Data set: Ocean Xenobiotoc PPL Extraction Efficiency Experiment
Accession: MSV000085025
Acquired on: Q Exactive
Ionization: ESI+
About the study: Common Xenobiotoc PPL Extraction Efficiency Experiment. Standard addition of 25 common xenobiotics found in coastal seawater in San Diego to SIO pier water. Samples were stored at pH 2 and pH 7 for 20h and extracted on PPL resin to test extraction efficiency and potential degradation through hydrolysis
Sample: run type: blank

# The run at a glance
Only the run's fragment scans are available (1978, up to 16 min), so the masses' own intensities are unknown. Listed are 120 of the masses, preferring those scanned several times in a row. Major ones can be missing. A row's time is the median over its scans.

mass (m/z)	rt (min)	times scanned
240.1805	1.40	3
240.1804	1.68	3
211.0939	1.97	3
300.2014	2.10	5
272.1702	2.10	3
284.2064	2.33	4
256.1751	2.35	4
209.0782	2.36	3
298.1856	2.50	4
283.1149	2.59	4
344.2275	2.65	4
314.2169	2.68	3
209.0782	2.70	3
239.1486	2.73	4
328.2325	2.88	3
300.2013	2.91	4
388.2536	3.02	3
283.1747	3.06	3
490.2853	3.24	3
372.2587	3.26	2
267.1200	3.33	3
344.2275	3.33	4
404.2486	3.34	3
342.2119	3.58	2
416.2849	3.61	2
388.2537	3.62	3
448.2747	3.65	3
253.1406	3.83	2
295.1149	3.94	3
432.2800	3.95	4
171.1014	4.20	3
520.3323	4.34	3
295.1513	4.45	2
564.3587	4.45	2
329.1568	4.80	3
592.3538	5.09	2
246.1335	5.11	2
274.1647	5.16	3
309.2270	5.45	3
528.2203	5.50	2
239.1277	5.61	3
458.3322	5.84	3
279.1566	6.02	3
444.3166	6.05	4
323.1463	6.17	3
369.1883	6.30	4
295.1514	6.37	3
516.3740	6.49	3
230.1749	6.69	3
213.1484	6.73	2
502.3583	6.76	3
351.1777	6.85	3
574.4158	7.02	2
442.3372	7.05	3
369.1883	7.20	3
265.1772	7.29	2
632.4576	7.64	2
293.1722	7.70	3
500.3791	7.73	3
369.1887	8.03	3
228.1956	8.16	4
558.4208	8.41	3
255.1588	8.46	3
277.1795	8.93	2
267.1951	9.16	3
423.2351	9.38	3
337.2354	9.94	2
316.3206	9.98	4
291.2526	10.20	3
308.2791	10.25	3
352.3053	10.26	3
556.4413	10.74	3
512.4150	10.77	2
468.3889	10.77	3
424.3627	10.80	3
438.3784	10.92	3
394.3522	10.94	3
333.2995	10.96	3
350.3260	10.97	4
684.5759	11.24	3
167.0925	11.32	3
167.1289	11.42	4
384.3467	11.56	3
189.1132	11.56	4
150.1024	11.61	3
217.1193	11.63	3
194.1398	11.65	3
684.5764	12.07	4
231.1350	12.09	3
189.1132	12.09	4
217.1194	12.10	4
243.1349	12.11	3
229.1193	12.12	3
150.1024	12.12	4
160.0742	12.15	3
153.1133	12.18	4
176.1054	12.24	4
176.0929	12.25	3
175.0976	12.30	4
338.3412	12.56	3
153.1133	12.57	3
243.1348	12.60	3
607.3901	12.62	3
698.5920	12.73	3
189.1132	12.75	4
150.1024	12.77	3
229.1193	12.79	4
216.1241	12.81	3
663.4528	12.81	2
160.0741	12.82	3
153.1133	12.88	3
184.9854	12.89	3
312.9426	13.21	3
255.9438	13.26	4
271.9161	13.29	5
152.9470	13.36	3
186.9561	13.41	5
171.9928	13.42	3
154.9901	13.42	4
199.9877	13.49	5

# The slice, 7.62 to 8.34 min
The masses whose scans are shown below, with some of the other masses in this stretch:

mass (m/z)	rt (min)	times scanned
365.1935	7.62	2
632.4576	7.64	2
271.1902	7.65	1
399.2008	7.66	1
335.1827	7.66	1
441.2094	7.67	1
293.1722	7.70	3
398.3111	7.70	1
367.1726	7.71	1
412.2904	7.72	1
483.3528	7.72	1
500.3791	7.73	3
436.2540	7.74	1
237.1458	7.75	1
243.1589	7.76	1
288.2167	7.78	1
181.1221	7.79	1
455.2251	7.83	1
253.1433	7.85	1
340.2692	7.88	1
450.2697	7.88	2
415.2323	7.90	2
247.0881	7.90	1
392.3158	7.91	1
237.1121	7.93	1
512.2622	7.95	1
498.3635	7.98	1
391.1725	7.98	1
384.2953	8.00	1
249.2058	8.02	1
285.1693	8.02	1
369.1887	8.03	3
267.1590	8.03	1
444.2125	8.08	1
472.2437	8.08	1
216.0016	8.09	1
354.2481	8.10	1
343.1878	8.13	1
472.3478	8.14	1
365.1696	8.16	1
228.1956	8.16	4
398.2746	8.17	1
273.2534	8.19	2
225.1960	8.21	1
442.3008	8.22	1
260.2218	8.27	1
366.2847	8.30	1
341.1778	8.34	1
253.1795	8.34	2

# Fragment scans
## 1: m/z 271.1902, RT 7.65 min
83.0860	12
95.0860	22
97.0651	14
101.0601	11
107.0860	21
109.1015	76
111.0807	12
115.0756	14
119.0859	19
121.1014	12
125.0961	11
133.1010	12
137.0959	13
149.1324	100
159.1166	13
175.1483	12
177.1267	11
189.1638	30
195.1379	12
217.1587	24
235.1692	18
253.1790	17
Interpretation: Likely formula C15H26O4 ([M+H]+, ion C15H27O4+).
Peaks: 235.1692 C15H23O2+ loss of 2 H2O; 217.1587 C15H21O+ loss of 3 H2O; 195.1379 C12H19O2+ loss of C3H8O2; 189.1638 C14H21+; 175.1483 C13H19+; 159.1166 C12H15+; 149.1324 C11H17+; 137.0959 C9H13O+; 133.1010 C10H13+; 125.0961 C8H13O+; 121.1014 C9H13+; 119.0859 C9H11+; 115.0756 C6H11O2+; 111.0807 C7H11O+; 109.1015 C8H13+; 107.0860 C8H11+; 101.0601 C5H9O2+; 97.0651 C6H9O+; 95.0860 C7H11+; 83.0860 C6H11+

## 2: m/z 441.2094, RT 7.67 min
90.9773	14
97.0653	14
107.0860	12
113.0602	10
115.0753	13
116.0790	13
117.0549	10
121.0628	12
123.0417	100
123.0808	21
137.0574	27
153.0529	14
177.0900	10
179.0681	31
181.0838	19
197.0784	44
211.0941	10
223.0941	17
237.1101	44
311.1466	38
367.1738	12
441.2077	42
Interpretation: Likely formula C20H34O9 ([M+Na]+, ion C20H34NaO9+).
Peaks: 441.2077 C20H34NaO9+ (precursor); 367.1738 C17H28NaO7+ loss of C3H6O2; 311.1466 C14H24NaO6+; 237.1101 C11H18NaO4+; 223.0941 C10H16NaO4+; 211.0941 C9H16NaO4+; 197.0784 C8H14NaO4+; 181.0838 C8H14NaO3+; 179.0681 C8H12NaO3+; 177.0900 C9H14NaO2+; 153.0529 C6H10NaO3+; 137.0574 C6H10NaO2+; 123.0417 C5H8NaO2+; 121.0628 C6H10NaO+; 117.0549 C5H9O3+; 115.0753 C6H11O2+; 113.0602 C6H9O2+; 107.0860 C8H11+; 97.0653 C6H9O+

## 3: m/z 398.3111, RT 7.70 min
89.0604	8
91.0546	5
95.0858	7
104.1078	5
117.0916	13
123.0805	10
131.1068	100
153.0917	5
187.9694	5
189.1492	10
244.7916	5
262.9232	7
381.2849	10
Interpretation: Mass differences fit NH3 to 381.2849. Fragments with one fitting formula: 153.0917 C9H13O2+, 131.1068 C7H15O2+, 117.0916 C6H13O2+, 104.1078 C5H14NO+, 95.0858 C7H11+, 91.0546 C7H7+, 89.0604 C4H9O2+.

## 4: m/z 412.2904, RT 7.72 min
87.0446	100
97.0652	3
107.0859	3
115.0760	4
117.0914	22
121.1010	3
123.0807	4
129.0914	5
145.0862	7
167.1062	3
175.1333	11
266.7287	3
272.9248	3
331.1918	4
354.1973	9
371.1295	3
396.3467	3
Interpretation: Likely formula C19H38O8 ([M+NH4]+, ion C19H42NO8+).
Possible structures for C19H38O8 [M+NH4]+ (probability): CC(O)COC(C)COC(C)COC(C)COC(C)COC(C)COC=O (in silico), p=0.14; CC(COC(C)COC(C)COC(C)COC(C)COC(C)CO)OC=O (in silico), p=0.06; none of these, p=0.80
Peaks: 175.1333 C9H19O3+; 145.0862 C7H13O3+; 129.0914 C7H13O2+; 117.0914 C6H13O2+; 87.0446 C4H7O2+

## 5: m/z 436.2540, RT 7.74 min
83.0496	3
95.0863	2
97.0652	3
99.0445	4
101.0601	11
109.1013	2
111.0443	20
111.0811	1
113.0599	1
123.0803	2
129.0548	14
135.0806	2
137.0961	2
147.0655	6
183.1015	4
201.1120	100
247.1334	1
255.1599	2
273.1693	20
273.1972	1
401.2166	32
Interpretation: Elutes with scan 2, and the two masses fit one molecule, C20H34O9, as [M+Na]+ there and [M+NH4]+ here. [M+NH4]+ of C20H34O9, probably (AA-BD)2 linear, O=C(O)CCCCC(=O)OCCCCOC(=O)CCCCC(=O)OCCCCO.
Possible structures for C20H34O9 [M+NH4]+ (probability): (AA-BD)2 linear, O=C(O)CCCCC(=O)OCCCCOC(=O)CCCCC(=O)OCCCCO, p=0.79; none of these, p=0.21
Peaks: 401.2166 C20H33O8+ loss of H2O + NH3; 201.1120 C10H17O4+; 147.0655 C6H11O4+ (piece *OC(=O)CCCCC(=O)O); 129.0548 C6H9O3+; 111.0443 C6H7O2+; 101.0601 C5H9O2+ (piece *CCCCC(=O)O)

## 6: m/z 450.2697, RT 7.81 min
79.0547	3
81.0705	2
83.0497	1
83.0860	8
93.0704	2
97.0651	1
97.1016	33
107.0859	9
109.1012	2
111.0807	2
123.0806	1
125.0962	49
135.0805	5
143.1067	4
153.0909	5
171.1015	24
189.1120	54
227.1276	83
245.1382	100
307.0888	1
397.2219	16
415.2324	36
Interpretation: Best ion formula, uncertain: C21H40NO9+.
Peaks: 415.2324 C21H35O8+ loss of H2O + NH3; 397.2219 C21H33O7+ loss of 2 H2O + NH3; 245.1382 C12H21O5+; 227.1276 C12H19O4+; 189.1120 C9H17O4+; 171.1015 C9H15O3+; 153.0909 C9H13O2+; 135.0805 C9H11O+; 125.0962 C8H13O+; 107.0859 C8H11+; 97.1016 C7H13+; 83.0860 C6H11+

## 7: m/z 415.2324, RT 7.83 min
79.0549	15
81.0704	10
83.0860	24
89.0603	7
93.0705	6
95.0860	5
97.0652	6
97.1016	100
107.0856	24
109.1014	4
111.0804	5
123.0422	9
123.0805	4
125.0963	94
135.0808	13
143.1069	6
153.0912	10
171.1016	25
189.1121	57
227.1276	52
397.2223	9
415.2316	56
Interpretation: Composition C21H35O8+; not identified further.
Peaks: 415.2316 C21H35O8+ (precursor); 397.2223 C21H33O7+ loss of H2O; 227.1276 C12H19O4+; 189.1121 C9H17O4+; 171.1016 C9H15O3+; 153.0912 C9H13O2+; 143.1069 C8H15O2+; 135.0808 C9H11O+; 125.0963 C8H13O+; 111.0804 C7H11O+; 107.0856 C8H11+; 97.1016 C7H13+; 97.0652 C6H9O+; 95.0860 C7H11+; 93.0705 C7H9+; 89.0603 C4H9O2+; 83.0860 C6H11+; 81.0704 C6H9+; 79.0549 C6H7+

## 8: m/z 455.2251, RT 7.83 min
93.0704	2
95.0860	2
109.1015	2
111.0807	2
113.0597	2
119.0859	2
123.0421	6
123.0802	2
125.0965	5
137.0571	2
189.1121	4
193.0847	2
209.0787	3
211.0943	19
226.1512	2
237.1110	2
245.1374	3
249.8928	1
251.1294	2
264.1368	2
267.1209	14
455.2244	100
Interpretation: Likely formula C21H36O9 ([M+Na]+, ion C21H36NaO9+).
Peaks: 455.2244 C21H36NaO9+ (precursor); 267.1209 C12H20NaO5+; 251.1294 C14H19O4+; 245.1374 C10H22NaO5+; 237.1110 C11H18NaO4+; 211.0943 C9H16NaO4+; 209.0787 C9H14NaO4+; 193.0847 C9H14NaO3+; 189.1121 C9H17O4+; 137.0571 C6H10NaO2+; 125.0965 C8H13O+; 123.0421 C5H8NaO2+; 119.0859 C9H11+; 113.0597 C6H9O2+; 111.0807 C7H11O+; 109.1015 C8H13+; 95.0860 C7H11+; 93.0704 C7H9+

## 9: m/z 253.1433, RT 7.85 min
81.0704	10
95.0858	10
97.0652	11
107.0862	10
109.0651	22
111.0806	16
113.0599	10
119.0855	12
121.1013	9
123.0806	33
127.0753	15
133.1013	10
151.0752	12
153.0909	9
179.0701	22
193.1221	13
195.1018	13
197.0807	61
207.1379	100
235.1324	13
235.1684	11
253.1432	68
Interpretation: Likely formula C14H20O4 ([M+H]+, ion C14H21O4+).
Peaks: 253.1432 C14H21O4+ (precursor); 207.1379 C13H19O2+ loss of CH2O2; 197.0807 C10H13O4+ loss of C4H8; 195.1018 C11H15O3+ loss of C3H6O; 193.1221 C12H17O2+ loss of C2H4O2; 179.0701 C10H11O3+ loss of C4H10O; 153.0909 C9H13O2+; 151.0752 C9H11O2+; 133.1013 C10H13+; 127.0753 C7H11O2+; 121.1013 C9H13+; 119.0855 C9H11+; 113.0599 C6H9O2+; 111.0806 C7H11O+; 109.0651 C7H9O+; 107.0862 C8H11+; 97.0652 C6H9O+; 95.0858 C7H11+; 81.0704 C6H9+

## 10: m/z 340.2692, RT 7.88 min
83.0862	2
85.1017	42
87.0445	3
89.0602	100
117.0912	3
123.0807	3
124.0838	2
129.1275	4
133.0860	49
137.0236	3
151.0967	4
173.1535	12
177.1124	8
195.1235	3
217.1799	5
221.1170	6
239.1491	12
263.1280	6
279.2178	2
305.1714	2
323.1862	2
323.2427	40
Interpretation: Likely formula C16H34O6 ([M+NH4]+, ion C16H38NO6+).
Peaks: 323.2427 C16H35O6+ loss of NH3; 239.1491 C10H23O6+; 177.1124 C8H17O4+; 173.1535 C10H21O2+; 133.0860 C6H13O3+; 129.1275 C8H17O+; 89.0602 C4H9O2+; 85.1017 C6H13+

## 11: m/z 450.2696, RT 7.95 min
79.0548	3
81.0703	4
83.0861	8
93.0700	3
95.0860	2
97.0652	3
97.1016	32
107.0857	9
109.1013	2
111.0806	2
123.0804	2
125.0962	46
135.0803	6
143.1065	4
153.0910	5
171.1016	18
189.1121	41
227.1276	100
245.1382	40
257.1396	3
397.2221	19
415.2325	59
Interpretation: Appears at about the same time as scan 8, and together they fit one molecule, C21H36O9, as [M+Na]+ there and [M+NH4]+ here. That would make the ion C21H40NO9+.
Peaks: 415.2325 C21H35O8+ loss of H2O + NH3; 397.2221 C21H33O7+ loss of 2 H2O + NH3; 245.1382 C12H21O5+; 227.1276 C12H19O4+; 189.1121 C9H17O4+; 171.1016 C9H15O3+; 153.0910 C9H13O2+; 135.0803 C9H11O+; 125.0962 C8H13O+; 107.0857 C8H11+; 97.1016 C7H13+; 83.0861 C6H11+

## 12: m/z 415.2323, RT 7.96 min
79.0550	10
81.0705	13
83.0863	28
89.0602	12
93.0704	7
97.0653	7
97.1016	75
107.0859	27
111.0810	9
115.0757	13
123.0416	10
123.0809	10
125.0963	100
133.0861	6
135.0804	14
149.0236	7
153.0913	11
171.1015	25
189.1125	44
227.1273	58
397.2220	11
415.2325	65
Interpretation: Composition C21H35O8+; not identified further.
Peaks: 415.2325 C21H35O8+ (precursor); 397.2220 C21H33O7+ loss of H2O; 189.1125 C9H17O4+; 171.1015 C9H15O3+; 153.0913 C9H13O2+; 149.0236 C8H5O3+; 135.0804 C9H11O+; 133.0861 C6H13O3+; 125.0963 C8H13O+; 115.0757 C6H11O2+; 111.0810 C7H11O+; 107.0859 C8H11+; 97.1016 C7H13+; 97.0653 C6H9O+; 93.0704 C7H9+; 89.0602 C4H9O2+; 83.0863 C6H11+; 81.0705 C6H9+; 79.0550 C6H7+

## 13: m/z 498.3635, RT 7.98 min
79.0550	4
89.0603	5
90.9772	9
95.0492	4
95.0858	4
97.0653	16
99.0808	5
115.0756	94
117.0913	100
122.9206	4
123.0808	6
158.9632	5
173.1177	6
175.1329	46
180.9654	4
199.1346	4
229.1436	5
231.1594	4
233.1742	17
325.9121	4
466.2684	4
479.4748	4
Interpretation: Likely formula C24H48O9 ([M+NH4]+, ion C24H52NO9+).
Peaks: 231.1594 C12H23O4+; 229.1436 C12H21O4+; 175.1329 C9H19O3+; 173.1177 C9H17O3+; 117.0913 C6H13O2+; 115.0756 C6H11O2+; 99.0808 C6H11O+; 97.0653 C6H9O+; 95.0858 C7H11+; 89.0603 C4H9O2+

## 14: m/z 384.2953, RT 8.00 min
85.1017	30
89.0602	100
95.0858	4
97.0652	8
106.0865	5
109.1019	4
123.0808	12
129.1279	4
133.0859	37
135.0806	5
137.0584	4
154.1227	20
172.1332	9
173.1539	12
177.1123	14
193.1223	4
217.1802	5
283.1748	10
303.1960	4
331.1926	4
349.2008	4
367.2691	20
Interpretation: Likely formula C18H38O7 ([M+NH4]+, ion C18H42NO7+). Class: Organooxygen compounds.
Peaks: 367.2691 C18H39O7+ loss of NH3; 283.1748 C12H27O7+; 177.1123 C8H17O4+; 173.1539 C10H21O2+; 172.1332 C9H18NO2+; 154.1227 C9H16NO+; 135.0806 C9H11O+; 133.0859 C6H13O3+; 129.1279 C8H17O+; 97.0652 C6H9O+; 95.0858 C7H11+; 89.0602 C4H9O2+; 85.1017 C6H13+

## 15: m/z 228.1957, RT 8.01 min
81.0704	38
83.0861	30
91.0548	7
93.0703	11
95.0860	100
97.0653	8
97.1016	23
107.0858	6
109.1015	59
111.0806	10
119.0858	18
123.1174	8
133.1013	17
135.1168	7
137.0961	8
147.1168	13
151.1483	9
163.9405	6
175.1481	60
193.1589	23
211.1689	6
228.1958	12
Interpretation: Composition C13H26NO2+; not identified further.
Peaks: 228.1958 C13H26NO2+ (precursor); 211.1689 C13H23O2+ loss of NH3; 193.1589 C13H21O+ loss of H2O + NH3; 175.1481 C13H19+ loss of 2 H2O + NH3; 151.1483 C11H19+ loss of C2H7NO2; 147.1168 C11H15+; 135.1168 C10H15+; 133.1013 C10H13+; 123.1174 C9H15+; 119.0858 C9H11+; 111.0806 C7H11O+; 109.1015 C8H13+; 107.0858 C8H11+; 97.1016 C7H13+; 97.0653 C6H9O+; 95.0860 C7H11+; 93.0703 C7H9+; 91.0548 C7H7+; 83.0861 C6H11+; 81.0704 C6H9+

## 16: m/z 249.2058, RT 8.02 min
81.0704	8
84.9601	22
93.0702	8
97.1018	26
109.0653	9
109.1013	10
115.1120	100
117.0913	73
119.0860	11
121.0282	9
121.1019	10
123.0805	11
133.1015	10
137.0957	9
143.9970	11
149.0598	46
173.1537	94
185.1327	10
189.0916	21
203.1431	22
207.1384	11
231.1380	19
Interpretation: Likely formula C13H28O4 ([M+H]+, ion C13H29O4+).
Peaks: 173.1537 C10H21O2+ loss of C3H8O2; 133.1015 C10H13+; 121.1019 C9H13+; 119.0860 C9H11+; 117.0913 C6H13O2+; 115.1120 C7H15O+; 109.1013 C8H13+; 109.0653 C7H9O+; 97.1018 C7H13+; 93.0702 C7H9+; 81.0704 C6H9+

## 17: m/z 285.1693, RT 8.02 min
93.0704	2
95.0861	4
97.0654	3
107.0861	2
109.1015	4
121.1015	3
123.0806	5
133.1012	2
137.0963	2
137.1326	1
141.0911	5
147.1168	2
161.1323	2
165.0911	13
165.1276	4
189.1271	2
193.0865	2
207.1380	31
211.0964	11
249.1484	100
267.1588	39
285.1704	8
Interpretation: Likely formula C15H24O5 ([M+H]+, ion C15H25O5+).
Possible structures for C15H24O5 [M+H]+ (probability): Dihydroartemisinin, CC1CCC2C(C)C(O)OC3OC4(C)CCC1C32OO4, p=0.15; CC(C)(C)C1(O)CC2OCCC23COC2OCC(O)C231, p=0.03; none of these, p=0.82
Peaks: 285.1704 C15H25O5+ (precursor); 267.1588 C15H23O4+ loss of H2O; 249.1484 C15H21O3+ loss of 2 H2O; 211.0964 C11H15O4+ loss of C4H10O; 207.1380 C13H19O2+ loss of C2H6O3; 165.1276 C11H17O+; 165.0911 C10H13O2+; 141.0911 C8H13O2+; 109.1015 C8H13+

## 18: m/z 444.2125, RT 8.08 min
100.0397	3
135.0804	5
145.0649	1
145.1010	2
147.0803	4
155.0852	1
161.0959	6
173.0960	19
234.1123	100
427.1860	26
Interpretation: Composition C23H30N3O6+; not identified further.
Peaks: 427.1860 C23H27N2O6+ loss of NH3; 234.1123 C13H16NO3+; 173.0960 C12H13O+; 161.0959 C11H13O+; 135.0804 C9H11O+

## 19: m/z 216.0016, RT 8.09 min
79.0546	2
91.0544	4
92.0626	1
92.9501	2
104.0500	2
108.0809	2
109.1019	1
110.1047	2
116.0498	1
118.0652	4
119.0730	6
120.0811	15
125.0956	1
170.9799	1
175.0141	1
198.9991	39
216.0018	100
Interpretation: Likely formula C8H10BrNO ([M+H]+, ion C8H11BrNO+).
Peaks: 216.0018 C8H11BrNO+ (precursor); 198.9991 C8H10BrN+•; 120.0811 C8H10N+ loss of HBrO; 119.0730 C8H9N+•; 118.0652 C8H8N+; 108.0809 C7H10N+; 104.0500 C7H6N+; 91.0544 C7H7+; 79.0546 C6H7+

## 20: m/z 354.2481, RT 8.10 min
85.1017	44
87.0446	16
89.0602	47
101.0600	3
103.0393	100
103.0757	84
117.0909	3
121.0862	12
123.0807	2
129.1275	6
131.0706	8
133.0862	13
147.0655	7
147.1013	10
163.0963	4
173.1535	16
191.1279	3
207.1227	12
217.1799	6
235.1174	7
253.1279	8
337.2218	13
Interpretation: Likely formula C16H32O7 ([M+NH4]+, ion C16H36NO7+).
Possible structures for C16H32O7 [M+NH4]+ (probability): 2-[2-[2-[2-(2-hexoxyethoxy)ethoxy]ethoxy]ethoxy]acetic acid, CCCCCCOCCOCCOCCOCCOCC(=O)O, p=0.43; none of these, p=0.57
Peaks: 337.2218 C16H33O7+ loss of NH3; 253.1279 C10H21O7+; 217.1799 C12H25O3+; 207.1227 C9H19O5+; 173.1535 C10H21O2+; 147.1013 C7H15O3+; 147.0655 C6H11O4+; 133.0862 C6H13O3+; 131.0706 C6H11O3+; 129.1275 C8H17O+; 121.0862 C5H13O3+; 103.0757 C5H11O2+; 103.0393 C4H7O3+; 89.0602 C4H9O2+; 87.0446 C4H7O2+; 85.1017 C6H13+

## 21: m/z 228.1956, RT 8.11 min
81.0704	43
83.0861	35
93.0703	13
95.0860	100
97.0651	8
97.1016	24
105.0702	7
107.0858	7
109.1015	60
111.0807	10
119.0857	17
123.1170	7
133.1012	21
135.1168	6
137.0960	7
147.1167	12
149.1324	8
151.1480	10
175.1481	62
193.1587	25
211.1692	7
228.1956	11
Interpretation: Composition C13H26NO2+; not identified further.
Peaks: 228.1956 C13H26NO2+ (precursor); 211.1692 C13H23O2+ loss of NH3; 193.1587 C13H21O+ loss of H2O + NH3; 175.1481 C13H19+ loss of 2 H2O + NH3; 151.1480 C11H19+ loss of C2H7NO2; 149.1324 C11H17+; 147.1167 C11H15+; 135.1168 C10H15+; 133.1012 C10H13+; 123.1170 C9H15+; 119.0857 C9H11+; 111.0807 C7H11O+; 109.1015 C8H13+; 107.0858 C8H11+; 105.0702 C8H9+; 97.1016 C7H13+; 97.0651 C6H9O+; 95.0860 C7H11+; 93.0703 C7H9+; 83.0861 C6H11+; 81.0704 C6H9+

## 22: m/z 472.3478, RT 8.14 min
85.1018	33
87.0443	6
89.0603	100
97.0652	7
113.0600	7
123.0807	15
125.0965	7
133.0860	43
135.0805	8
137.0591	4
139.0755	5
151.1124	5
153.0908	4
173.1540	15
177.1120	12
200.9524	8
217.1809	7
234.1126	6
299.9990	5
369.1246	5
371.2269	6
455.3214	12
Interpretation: Tentatively CCCCCCOCCOCCOCCOCCOCCOCCOCCOCCO (C22H46O9, [M+NH4]+).
Possible structures for C22H46O9 [M+NH4]+ (probability): CCCCCCOCCOCCOCCOCCOCCOCCOCCOCCO, p=0.55; CCC(C)CCOCCOCCOCCOCCOCCOCCOCCOCCO, p=0.08; none of these, p=0.37
Peaks: 455.3214 C22H47O9+ loss of NH3; 217.1809 C12H25O3+; 177.1120 C8H17O4+; 173.1540 C10H21O2+; 153.0908 C9H13O2+; 151.1124 C10H15O+; 139.0755 C8H11O2+; 135.0805 C9H11O+; 133.0860 C6H13O3+; 125.0965 C8H13O+; 113.0600 C6H9O2+; 97.0652 C6H9O+; 89.0603 C4H9O2+; 87.0443 C4H7O2+; 85.1018 C6H13+

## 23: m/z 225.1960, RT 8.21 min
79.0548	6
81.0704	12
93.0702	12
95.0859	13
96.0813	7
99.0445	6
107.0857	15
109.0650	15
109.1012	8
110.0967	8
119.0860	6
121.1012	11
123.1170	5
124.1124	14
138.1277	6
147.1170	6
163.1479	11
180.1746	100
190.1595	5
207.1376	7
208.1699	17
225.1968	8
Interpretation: Composition C13H25N2O+; not identified further.
Peaks: 225.1968 C13H25N2O+ (precursor); 208.1699 C13H22NO+ loss of NH3; 190.1595 C13H20N+ loss of H2O + NH3; 180.1746 C12H22N+ loss of CH3NO; 163.1479 C12H19+ loss of CH6N2O; 147.1170 C11H15+; 138.1277 C9H16N+ loss of C4H9NO; 124.1124 C8H14N+; 123.1170 C9H15+; 121.1012 C9H13+; 119.0860 C9H11+; 110.0967 C7H12N+; 109.1012 C8H13+; 109.0650 C7H9O+; 107.0857 C8H11+; 96.0813 C6H10N+; 95.0859 C7H11+; 93.0702 C7H9+; 81.0704 C6H9+; 79.0548 C6H7+

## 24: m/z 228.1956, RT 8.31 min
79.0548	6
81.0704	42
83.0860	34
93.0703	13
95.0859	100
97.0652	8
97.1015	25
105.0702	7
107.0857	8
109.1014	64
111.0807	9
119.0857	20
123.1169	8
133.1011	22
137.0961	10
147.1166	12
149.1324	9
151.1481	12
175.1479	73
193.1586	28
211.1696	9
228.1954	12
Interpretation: Composition C13H26NO2+; not identified further. Class: Fatty Acyls.
Peaks: 228.1954 C13H26NO2+ (precursor); 211.1696 C13H23O2+ loss of NH3; 193.1586 C13H21O+ loss of H2O + NH3; 175.1479 C13H19+ loss of 2 H2O + NH3; 151.1481 C11H19+ loss of C2H7NO2; 149.1324 C11H17+; 147.1166 C11H15+; 133.1011 C10H13+; 123.1169 C9H15+; 119.0857 C9H11+; 111.0807 C7H11O+; 109.1014 C8H13+; 107.0857 C8H11+; 105.0702 C8H9+; 97.1015 C7H13+; 97.0652 C6H9O+; 95.0859 C7H11+; 93.0703 C7H9+; 83.0860 C6H11+; 81.0704 C6H9+; 79.0548 C6H7+

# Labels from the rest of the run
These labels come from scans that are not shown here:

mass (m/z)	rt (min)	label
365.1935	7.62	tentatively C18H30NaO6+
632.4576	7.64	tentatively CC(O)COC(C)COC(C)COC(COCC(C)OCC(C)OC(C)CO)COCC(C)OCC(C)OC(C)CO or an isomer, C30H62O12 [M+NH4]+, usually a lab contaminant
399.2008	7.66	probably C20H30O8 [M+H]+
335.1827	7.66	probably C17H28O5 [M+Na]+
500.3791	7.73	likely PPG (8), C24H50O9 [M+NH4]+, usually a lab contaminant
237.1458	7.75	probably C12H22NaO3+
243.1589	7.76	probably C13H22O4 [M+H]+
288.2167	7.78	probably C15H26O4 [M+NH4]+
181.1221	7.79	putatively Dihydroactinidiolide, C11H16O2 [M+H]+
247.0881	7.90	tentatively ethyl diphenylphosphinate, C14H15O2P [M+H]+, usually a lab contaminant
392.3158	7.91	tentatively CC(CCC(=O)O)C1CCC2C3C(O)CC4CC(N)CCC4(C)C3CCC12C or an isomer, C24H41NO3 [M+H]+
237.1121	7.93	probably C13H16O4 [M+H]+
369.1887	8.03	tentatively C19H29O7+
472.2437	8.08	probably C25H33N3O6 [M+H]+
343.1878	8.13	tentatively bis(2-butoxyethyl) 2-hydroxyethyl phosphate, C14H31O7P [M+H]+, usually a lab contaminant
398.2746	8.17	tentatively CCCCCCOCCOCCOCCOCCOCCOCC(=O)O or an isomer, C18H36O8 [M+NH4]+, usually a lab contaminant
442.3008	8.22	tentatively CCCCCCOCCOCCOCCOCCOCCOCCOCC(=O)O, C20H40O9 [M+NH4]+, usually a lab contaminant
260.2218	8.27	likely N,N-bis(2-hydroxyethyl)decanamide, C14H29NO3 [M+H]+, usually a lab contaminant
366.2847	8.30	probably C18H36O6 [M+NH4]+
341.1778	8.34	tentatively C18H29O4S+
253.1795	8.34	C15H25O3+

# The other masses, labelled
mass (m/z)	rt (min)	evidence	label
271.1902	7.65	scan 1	probably C15H26O4 [M+H]+
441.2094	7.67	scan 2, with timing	probably [M+Na]+ of the molecule that gives 436.2540 (likely (AA-BD)2 linear), usually a lab contaminant
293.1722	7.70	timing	probably [M+Na]+ of the molecule that gives 271.1902 (C15H26O4)
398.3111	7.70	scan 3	unknown
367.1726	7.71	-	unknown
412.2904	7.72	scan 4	probably C19H38O8 [M+NH4]+
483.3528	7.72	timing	probably [M+H]+ of the molecule that gives 500.3791 (likely PPG (8)), usually a lab contaminant
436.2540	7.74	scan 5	likely (AA-BD)2 linear, C20H34O9 [M+NH4]+, usually a lab contaminant
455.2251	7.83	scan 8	probably C21H36O9 [M+Na]+
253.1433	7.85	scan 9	probably C14H20O4 [M+H]+
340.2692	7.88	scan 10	probably C16H34O6 [M+NH4]+
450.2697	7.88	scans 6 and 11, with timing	probably [M+NH4]+ of the molecule that gives 455.2251 (C21H36O9)
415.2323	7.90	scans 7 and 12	C21H35O8+
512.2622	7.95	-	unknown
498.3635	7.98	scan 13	probably C24H48O9 [M+NH4]+
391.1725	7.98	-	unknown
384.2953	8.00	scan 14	probably C18H38O7 [M+NH4]+
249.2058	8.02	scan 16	probably C13H28O4 [M+H]+
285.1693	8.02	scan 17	probably C15H24O5 [M+H]+
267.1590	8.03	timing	probably [M+H-H2O]+ of the molecule that gives 285.1693 (C15H24O5)
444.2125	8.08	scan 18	C23H30N3O6+
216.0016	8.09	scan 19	probably C8H10BrNO [M+H]+
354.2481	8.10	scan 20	probably C16H32O7 [M+NH4]+
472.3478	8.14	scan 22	tentatively CCCCCCOCCOCCOCCOCCOCCOCCOCCOCCO, C22H46O9 [M+NH4]+, usually a lab contaminant
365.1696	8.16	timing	probably [M+Na]+ of the molecule that gives 343.1878 (tentatively bis(2-butoxyethyl) 2-hydroxyethyl phosphate), usually a lab contaminant
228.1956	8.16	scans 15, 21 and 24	C13H26NO2+
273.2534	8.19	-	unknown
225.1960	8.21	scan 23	C13H25N2O+

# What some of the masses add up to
- At 7.65 min, 2 masses probably come from one molecule, C15H26O4: 271.1902 [M+H]+ and 293.1722 [M+Na]+.
- At 7.73 min, 2 masses probably come from one molecule, likely PPG (8) (C24H50O9), usually a lab contaminant: 500.3791 [M+NH4]+ and 483.3528 [M+H]+.
- At 7.74 min, 2 masses probably come from one molecule, likely (AA-BD)2 linear (C20H34O9), usually a lab contaminant: 436.2540 [M+NH4]+ and 441.2094 [M+Na]+.
- At 7.83 min, 2 masses probably come from one molecule, C21H36O9: 455.2251 [M+Na]+ and 450.2697 [M+NH4]+.
- At 8.02 min, 2 masses probably come from one molecule, C15H24O5: 285.1693 [M+H]+ and 267.1590 [M+H-H2O]+.
- At 8.13 min, 2 masses probably come from one molecule, tentatively bis(2-butoxyethyl) 2-hydroxyethyl phosphate (C14H31O7P), usually a lab contaminant: 343.1878 [M+H]+ and 365.1696 [M+Na]+.